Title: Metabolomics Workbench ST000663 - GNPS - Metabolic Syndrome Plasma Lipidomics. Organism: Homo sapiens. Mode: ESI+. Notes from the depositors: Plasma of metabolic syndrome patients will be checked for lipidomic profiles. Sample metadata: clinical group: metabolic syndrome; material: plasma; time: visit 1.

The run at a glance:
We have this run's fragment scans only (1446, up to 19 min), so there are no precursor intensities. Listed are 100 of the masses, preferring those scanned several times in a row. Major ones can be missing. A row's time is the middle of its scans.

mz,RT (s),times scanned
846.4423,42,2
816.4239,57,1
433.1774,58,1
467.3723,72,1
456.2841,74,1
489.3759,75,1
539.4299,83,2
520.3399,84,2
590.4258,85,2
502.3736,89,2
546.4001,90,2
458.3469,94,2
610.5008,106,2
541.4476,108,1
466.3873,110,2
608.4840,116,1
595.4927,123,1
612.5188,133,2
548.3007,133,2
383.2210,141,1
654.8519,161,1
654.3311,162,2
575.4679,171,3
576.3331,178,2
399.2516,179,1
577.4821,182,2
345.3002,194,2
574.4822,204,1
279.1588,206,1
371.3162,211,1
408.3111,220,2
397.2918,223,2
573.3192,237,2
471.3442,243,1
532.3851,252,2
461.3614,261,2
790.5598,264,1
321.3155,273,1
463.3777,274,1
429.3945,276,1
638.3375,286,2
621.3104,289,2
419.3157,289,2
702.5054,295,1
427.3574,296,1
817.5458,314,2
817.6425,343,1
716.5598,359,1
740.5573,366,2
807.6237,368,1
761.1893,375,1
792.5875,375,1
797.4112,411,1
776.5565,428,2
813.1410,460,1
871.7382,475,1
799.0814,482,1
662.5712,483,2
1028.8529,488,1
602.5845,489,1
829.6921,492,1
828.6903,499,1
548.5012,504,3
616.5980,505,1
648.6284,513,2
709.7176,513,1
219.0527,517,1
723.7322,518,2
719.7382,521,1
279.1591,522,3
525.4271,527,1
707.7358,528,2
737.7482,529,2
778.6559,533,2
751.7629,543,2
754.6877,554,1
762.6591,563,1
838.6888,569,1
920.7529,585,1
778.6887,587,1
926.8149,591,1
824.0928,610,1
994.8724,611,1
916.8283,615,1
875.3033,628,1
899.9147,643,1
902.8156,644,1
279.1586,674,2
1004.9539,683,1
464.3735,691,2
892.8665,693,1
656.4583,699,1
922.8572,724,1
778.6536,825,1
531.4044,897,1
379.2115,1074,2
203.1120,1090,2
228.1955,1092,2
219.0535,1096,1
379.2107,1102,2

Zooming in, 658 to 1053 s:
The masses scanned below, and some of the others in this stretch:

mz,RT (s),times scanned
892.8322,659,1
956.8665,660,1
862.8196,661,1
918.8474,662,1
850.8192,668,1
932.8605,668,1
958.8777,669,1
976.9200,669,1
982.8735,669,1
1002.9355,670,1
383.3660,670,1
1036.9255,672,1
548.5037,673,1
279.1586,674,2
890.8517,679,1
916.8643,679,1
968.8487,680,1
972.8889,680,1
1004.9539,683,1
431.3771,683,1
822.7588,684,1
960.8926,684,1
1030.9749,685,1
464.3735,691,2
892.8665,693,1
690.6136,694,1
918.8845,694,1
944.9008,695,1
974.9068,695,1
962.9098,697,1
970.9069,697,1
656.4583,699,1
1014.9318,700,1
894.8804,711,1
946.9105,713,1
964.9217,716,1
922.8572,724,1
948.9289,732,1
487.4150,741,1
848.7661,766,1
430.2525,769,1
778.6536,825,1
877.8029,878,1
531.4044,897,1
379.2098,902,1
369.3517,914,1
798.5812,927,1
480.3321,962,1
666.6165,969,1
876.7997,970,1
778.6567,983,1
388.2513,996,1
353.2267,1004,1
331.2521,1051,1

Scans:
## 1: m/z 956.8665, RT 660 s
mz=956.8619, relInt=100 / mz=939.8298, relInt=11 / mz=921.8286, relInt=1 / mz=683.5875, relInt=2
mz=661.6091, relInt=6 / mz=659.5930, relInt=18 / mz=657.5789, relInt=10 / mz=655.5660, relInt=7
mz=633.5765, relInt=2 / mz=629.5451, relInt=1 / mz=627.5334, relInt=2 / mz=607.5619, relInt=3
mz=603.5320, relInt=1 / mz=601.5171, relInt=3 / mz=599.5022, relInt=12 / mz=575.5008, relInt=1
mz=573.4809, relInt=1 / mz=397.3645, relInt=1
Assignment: Ion formula C61H114NO6+; adduct and structure open. This scan alone may not settle the call.

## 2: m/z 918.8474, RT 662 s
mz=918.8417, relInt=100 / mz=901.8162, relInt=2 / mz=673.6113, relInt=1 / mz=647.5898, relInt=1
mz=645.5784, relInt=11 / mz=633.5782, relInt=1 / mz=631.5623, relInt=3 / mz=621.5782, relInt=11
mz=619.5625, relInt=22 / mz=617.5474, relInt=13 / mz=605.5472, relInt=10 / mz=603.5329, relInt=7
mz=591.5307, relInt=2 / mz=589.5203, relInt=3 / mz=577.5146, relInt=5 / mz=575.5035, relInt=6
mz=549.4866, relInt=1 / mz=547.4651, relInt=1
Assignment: triacylglycerol; TG 55:2; C58H108O6; [M+NH4]+.
Assigned peaks: 575.5035 C37H67O4+; 589.5203 C38H69O4+; 603.5329 C39H71O4+; 673.6113 C44H81O4+; 918.8417 C58H112NO6+ precursor

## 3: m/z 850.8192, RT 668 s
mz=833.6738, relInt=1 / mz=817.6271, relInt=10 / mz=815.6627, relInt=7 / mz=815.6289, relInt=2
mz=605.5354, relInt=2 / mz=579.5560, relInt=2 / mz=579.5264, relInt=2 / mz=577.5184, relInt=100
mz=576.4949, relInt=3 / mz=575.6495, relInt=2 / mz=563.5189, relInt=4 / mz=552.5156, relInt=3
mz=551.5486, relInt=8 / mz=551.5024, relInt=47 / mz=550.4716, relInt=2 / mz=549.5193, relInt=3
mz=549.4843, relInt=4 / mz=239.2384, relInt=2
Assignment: Ion formula probably C54H108NO5+.

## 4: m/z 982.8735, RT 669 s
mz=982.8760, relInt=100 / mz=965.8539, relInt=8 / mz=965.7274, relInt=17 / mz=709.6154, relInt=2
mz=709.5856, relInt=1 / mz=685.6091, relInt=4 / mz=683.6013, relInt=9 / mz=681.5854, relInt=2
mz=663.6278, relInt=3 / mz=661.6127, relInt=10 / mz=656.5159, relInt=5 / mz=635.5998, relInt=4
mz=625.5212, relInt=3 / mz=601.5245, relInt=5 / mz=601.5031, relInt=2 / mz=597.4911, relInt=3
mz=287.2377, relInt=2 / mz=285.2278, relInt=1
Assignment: Level 3: TG 60:5 | C63H112O6 | [M+NH4]+.
Assigned peaks: 287.2377 C20H31O+; 597.4911 C39H65O4+; 625.5212 C41H69O4+; 635.5998 C41H79O4+; 661.6127 C43H81O4+; 663.6278 C43H83O4+; 681.5854 C45H77O4+; 683.6013 C45H79O4+; 709.6154 C47H81O4+; 965.8539 C63H113O6+ (NH3 lost); 982.8760 C63H116NO6+ precursor

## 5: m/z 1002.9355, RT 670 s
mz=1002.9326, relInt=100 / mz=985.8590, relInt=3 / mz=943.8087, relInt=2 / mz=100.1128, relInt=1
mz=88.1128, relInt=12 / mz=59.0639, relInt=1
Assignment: Fragments with one fitting formula: 100.1128 C6H14N+, 88.1128 C5H14N+. Formula: undetermined. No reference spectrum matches.

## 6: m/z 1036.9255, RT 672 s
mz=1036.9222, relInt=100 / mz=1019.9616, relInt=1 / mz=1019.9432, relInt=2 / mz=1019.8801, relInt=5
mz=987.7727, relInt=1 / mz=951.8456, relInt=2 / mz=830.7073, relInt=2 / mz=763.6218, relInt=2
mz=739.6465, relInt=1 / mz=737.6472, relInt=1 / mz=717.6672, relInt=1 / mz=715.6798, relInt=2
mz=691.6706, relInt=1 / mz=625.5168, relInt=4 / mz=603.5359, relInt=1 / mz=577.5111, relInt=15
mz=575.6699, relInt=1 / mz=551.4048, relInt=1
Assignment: Ion formula probably C67H122NO6+. Confidence 0.80.
Assigned peaks: 577.5111 C36H67NO4+•; 603.5359 C39H71O4+; 625.5168 C41H69O4+; 737.6472 C49H85O4+; 1036.9222 C67H122NO6+ precursor

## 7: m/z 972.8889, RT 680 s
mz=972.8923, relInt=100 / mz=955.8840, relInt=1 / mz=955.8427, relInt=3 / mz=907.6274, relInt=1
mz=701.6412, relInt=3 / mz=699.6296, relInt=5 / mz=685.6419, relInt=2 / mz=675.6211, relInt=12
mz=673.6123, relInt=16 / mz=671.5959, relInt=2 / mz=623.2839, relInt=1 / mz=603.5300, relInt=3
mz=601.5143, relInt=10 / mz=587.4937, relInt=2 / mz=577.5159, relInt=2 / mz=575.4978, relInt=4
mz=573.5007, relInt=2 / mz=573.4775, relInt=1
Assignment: Ion formula C62H118NO6+; adduct and structure open. Confidence 1.00. Likely class: Glycerolipids.
Assigned peaks: 587.4937 C37H65NO4+•; 671.5959 C44H79O4+; 673.6123 C44H81O4+; 675.6211 C43H81NO4+•; 699.6296 C46H83O4+; 972.8923 C62H118NO6+ precursor

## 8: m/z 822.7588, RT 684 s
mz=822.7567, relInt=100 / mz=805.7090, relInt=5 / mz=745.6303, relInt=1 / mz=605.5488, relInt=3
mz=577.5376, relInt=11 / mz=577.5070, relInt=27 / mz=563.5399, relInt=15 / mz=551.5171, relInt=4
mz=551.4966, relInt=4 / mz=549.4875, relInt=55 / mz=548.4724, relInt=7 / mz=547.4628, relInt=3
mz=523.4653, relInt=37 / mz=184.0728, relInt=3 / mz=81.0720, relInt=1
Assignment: Ion formula C51H100NO6+; adduct and structure open. Confidence 1.00. Likely class: Glycerolipids.
Assigned peaks: 549.4875 C35H65O4+; 563.5399 C37H71O3+; 577.5070 C36H67NO4+•; 605.5488 C39H73O4+; 822.7567 C51H100NO6+ precursor

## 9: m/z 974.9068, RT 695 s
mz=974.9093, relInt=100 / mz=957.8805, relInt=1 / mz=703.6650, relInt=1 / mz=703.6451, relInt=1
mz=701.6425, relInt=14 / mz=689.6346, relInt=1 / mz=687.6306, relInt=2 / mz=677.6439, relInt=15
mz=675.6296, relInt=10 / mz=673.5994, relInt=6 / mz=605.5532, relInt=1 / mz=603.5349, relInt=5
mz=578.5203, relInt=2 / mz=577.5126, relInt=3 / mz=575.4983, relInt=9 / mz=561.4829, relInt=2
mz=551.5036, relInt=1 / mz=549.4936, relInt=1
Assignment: Ion formula C62H120NO6+; adduct and structure open. Confidence 1.00.
Assigned peaks: 551.5036 C35H67O4+; 603.5349 C39H71O4+; 605.5532 C39H73O4+; 673.5994 C43H79NO4+•; 675.6296 C44H83O4+; 677.6439 C44H85O4+; 687.6306 C45H83O4+; 701.6425 C46H85O4+; 703.6650 C46H87O4+; 974.9093 C62H120NO6+ precursor

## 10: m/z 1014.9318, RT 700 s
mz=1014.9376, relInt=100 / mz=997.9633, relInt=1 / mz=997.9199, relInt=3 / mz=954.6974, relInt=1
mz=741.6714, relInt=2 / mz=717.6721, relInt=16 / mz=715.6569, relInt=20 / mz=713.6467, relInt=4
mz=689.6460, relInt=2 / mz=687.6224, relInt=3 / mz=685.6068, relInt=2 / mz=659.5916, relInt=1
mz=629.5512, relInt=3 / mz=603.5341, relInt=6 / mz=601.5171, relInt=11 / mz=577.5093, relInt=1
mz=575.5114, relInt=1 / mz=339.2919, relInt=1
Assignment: Ion formula probably C65H122NO6+. The selected precursor is its M+2 isotope peak.

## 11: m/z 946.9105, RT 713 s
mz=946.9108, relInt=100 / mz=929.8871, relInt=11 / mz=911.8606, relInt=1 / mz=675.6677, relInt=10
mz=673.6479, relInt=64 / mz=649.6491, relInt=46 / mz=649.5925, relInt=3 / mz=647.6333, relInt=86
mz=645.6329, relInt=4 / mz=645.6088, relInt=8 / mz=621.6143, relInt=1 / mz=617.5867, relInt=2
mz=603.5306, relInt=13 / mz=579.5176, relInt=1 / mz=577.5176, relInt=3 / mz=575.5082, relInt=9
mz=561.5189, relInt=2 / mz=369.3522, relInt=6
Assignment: Mass differences fit NH3 to 929.8871. Formula: undetermined. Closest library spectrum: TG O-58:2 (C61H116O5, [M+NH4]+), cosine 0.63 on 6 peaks; too weak to name it. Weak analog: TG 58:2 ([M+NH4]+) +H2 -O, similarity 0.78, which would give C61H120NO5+.

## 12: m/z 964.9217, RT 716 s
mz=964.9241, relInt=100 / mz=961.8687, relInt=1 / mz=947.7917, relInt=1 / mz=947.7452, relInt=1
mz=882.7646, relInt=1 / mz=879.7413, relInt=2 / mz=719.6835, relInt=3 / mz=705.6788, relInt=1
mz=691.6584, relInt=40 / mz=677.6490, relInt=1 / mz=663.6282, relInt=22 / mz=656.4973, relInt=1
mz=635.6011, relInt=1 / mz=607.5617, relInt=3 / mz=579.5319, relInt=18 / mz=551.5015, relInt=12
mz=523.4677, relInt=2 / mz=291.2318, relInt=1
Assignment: Level 3: TG 58:0 | C61H118O6 | [M+NH4]+. Sum composition; the individual chains are not resolved.
Assigned peaks: 551.5015 C35H67O4+; 663.6282 C43H83O4+; 691.6584 C45H87O4+; 964.9241 C61H122NO6+ precursor

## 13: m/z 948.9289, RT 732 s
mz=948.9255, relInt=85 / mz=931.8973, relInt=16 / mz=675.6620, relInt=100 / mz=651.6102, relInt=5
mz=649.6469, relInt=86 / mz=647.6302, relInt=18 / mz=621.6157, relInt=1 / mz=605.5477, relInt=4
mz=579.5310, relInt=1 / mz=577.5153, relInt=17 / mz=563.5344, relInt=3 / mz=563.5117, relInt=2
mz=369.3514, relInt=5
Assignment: Formula: undetermined. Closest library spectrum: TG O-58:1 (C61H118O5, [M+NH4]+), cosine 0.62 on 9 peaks; too weak to name it.

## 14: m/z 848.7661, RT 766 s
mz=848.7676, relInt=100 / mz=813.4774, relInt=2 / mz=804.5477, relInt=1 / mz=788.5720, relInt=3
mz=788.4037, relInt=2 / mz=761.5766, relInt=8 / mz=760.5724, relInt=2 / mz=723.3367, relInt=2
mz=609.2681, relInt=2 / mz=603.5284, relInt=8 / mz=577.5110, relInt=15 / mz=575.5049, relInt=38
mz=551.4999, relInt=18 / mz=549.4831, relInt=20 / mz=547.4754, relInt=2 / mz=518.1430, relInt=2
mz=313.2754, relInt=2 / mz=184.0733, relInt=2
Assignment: Ion formula C53H102NO6+; adduct and structure open. This scan alone may not settle the call.

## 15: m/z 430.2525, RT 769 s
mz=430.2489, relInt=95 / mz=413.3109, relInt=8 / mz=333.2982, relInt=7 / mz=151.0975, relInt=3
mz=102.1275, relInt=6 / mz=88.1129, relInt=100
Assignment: Fragments with one fitting formula: 102.1275 C6H16N+, 88.1129 C5H14N+. Formula: undetermined. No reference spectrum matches.

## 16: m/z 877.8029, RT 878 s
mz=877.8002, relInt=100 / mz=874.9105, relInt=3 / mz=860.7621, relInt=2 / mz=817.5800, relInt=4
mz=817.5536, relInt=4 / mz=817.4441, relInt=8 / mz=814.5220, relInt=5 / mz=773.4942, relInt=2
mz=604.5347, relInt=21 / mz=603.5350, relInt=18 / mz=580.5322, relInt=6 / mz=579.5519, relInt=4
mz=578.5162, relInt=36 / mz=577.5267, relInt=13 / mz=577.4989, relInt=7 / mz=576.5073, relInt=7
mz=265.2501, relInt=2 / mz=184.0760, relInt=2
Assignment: Ion formula probably C55H106NO6+. The selected precursor is its M+1 isotope peak. Confidence 0.62.

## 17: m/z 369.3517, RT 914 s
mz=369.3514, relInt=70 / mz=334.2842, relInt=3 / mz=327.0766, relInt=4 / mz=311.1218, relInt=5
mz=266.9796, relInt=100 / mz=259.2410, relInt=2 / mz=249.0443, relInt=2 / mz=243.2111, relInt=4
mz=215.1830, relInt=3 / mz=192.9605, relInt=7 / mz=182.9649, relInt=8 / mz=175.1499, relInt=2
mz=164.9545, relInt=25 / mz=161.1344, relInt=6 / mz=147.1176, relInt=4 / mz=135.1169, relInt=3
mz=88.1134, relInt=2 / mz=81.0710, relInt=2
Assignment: Ion formula probably C27H45+. The call may need more than this one scan.

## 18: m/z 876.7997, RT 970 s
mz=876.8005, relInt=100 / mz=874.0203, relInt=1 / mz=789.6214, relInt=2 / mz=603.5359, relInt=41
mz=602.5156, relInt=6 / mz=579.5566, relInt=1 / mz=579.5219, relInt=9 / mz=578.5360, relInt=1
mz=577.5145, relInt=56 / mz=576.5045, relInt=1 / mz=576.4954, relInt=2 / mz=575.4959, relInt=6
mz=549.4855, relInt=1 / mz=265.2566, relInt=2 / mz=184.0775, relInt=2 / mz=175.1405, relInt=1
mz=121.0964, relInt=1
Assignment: Ion formula C55H106NO6+; adduct and structure open. This scan alone may not settle the call.

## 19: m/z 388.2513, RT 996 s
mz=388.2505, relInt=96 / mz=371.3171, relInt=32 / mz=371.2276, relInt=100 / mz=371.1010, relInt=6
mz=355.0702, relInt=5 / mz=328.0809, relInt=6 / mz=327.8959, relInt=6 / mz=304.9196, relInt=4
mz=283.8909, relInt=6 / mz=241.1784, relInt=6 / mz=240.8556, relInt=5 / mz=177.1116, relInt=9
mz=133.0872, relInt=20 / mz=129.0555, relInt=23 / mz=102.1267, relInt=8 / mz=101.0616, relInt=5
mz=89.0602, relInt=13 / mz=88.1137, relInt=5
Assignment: Mass differences fit NH3 to 371.2276. Fragments with one fitting formula: 129.0555 C6H9O3+, 89.0602 C4H9O2+. Formula: undetermined. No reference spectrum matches.

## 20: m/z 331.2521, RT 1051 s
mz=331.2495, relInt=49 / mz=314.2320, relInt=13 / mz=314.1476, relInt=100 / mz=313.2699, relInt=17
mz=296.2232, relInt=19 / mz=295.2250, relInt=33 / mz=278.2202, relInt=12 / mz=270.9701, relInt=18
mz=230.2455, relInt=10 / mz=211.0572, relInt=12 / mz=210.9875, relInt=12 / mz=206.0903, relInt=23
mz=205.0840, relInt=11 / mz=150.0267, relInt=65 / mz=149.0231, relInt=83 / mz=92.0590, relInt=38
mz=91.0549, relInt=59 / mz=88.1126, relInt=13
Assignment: Fragments with one fitting formula: 91.0549 C7H7+, 88.1126 C5H14N+. Formula: undetermined. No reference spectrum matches.

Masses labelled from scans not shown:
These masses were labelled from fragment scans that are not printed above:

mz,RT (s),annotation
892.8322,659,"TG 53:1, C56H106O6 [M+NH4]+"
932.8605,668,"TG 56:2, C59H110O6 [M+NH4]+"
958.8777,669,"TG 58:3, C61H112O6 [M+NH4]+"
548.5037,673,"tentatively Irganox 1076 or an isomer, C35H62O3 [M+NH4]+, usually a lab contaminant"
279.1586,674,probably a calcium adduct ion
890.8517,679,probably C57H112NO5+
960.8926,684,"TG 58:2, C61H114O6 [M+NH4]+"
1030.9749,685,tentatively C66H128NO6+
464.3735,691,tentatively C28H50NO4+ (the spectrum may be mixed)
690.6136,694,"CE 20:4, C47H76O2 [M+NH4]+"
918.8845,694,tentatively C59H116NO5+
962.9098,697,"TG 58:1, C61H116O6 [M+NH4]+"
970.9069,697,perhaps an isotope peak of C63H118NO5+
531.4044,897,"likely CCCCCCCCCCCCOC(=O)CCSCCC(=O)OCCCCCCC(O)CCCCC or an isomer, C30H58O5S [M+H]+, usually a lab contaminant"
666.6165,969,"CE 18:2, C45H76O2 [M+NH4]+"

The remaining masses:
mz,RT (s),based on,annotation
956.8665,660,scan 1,probably C61H114NO6+
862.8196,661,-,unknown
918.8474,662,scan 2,"TG 55:2, C58H108O6 [M+NH4]+"
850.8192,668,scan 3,tentatively C54H108NO5+
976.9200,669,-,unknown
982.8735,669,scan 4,"TG 60:5, C63H112O6 [M+NH4]+"
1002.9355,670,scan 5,unknown
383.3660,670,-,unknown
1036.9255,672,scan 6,tentatively C67H122NO6+
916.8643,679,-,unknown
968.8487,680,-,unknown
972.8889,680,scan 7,C62H118NO6+
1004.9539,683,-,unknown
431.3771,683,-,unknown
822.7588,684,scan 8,C51H100NO6+
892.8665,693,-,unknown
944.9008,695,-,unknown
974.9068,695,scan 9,C62H120NO6+
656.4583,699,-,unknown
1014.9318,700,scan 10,perhaps an isotope peak of C65H122NO6+
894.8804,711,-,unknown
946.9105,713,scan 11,unknown
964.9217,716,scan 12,"TG 58:0, C61H118O6 [M+NH4]+"
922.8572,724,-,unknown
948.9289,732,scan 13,unknown
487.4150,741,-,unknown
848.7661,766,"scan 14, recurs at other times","probably C53H102NO6+ (perhaps background, or a peak's tail)"
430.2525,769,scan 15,unknown
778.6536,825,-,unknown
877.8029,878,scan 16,perhaps an isotope peak of C55H106NO6+
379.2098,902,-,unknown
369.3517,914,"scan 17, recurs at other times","tentatively C27H45+ (perhaps background, or a peak's tail)"
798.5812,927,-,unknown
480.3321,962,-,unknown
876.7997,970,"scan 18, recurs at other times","probably C55H106NO6+ (perhaps background, or a peak's tail)"
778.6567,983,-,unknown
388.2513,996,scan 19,unknown
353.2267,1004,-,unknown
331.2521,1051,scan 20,unknown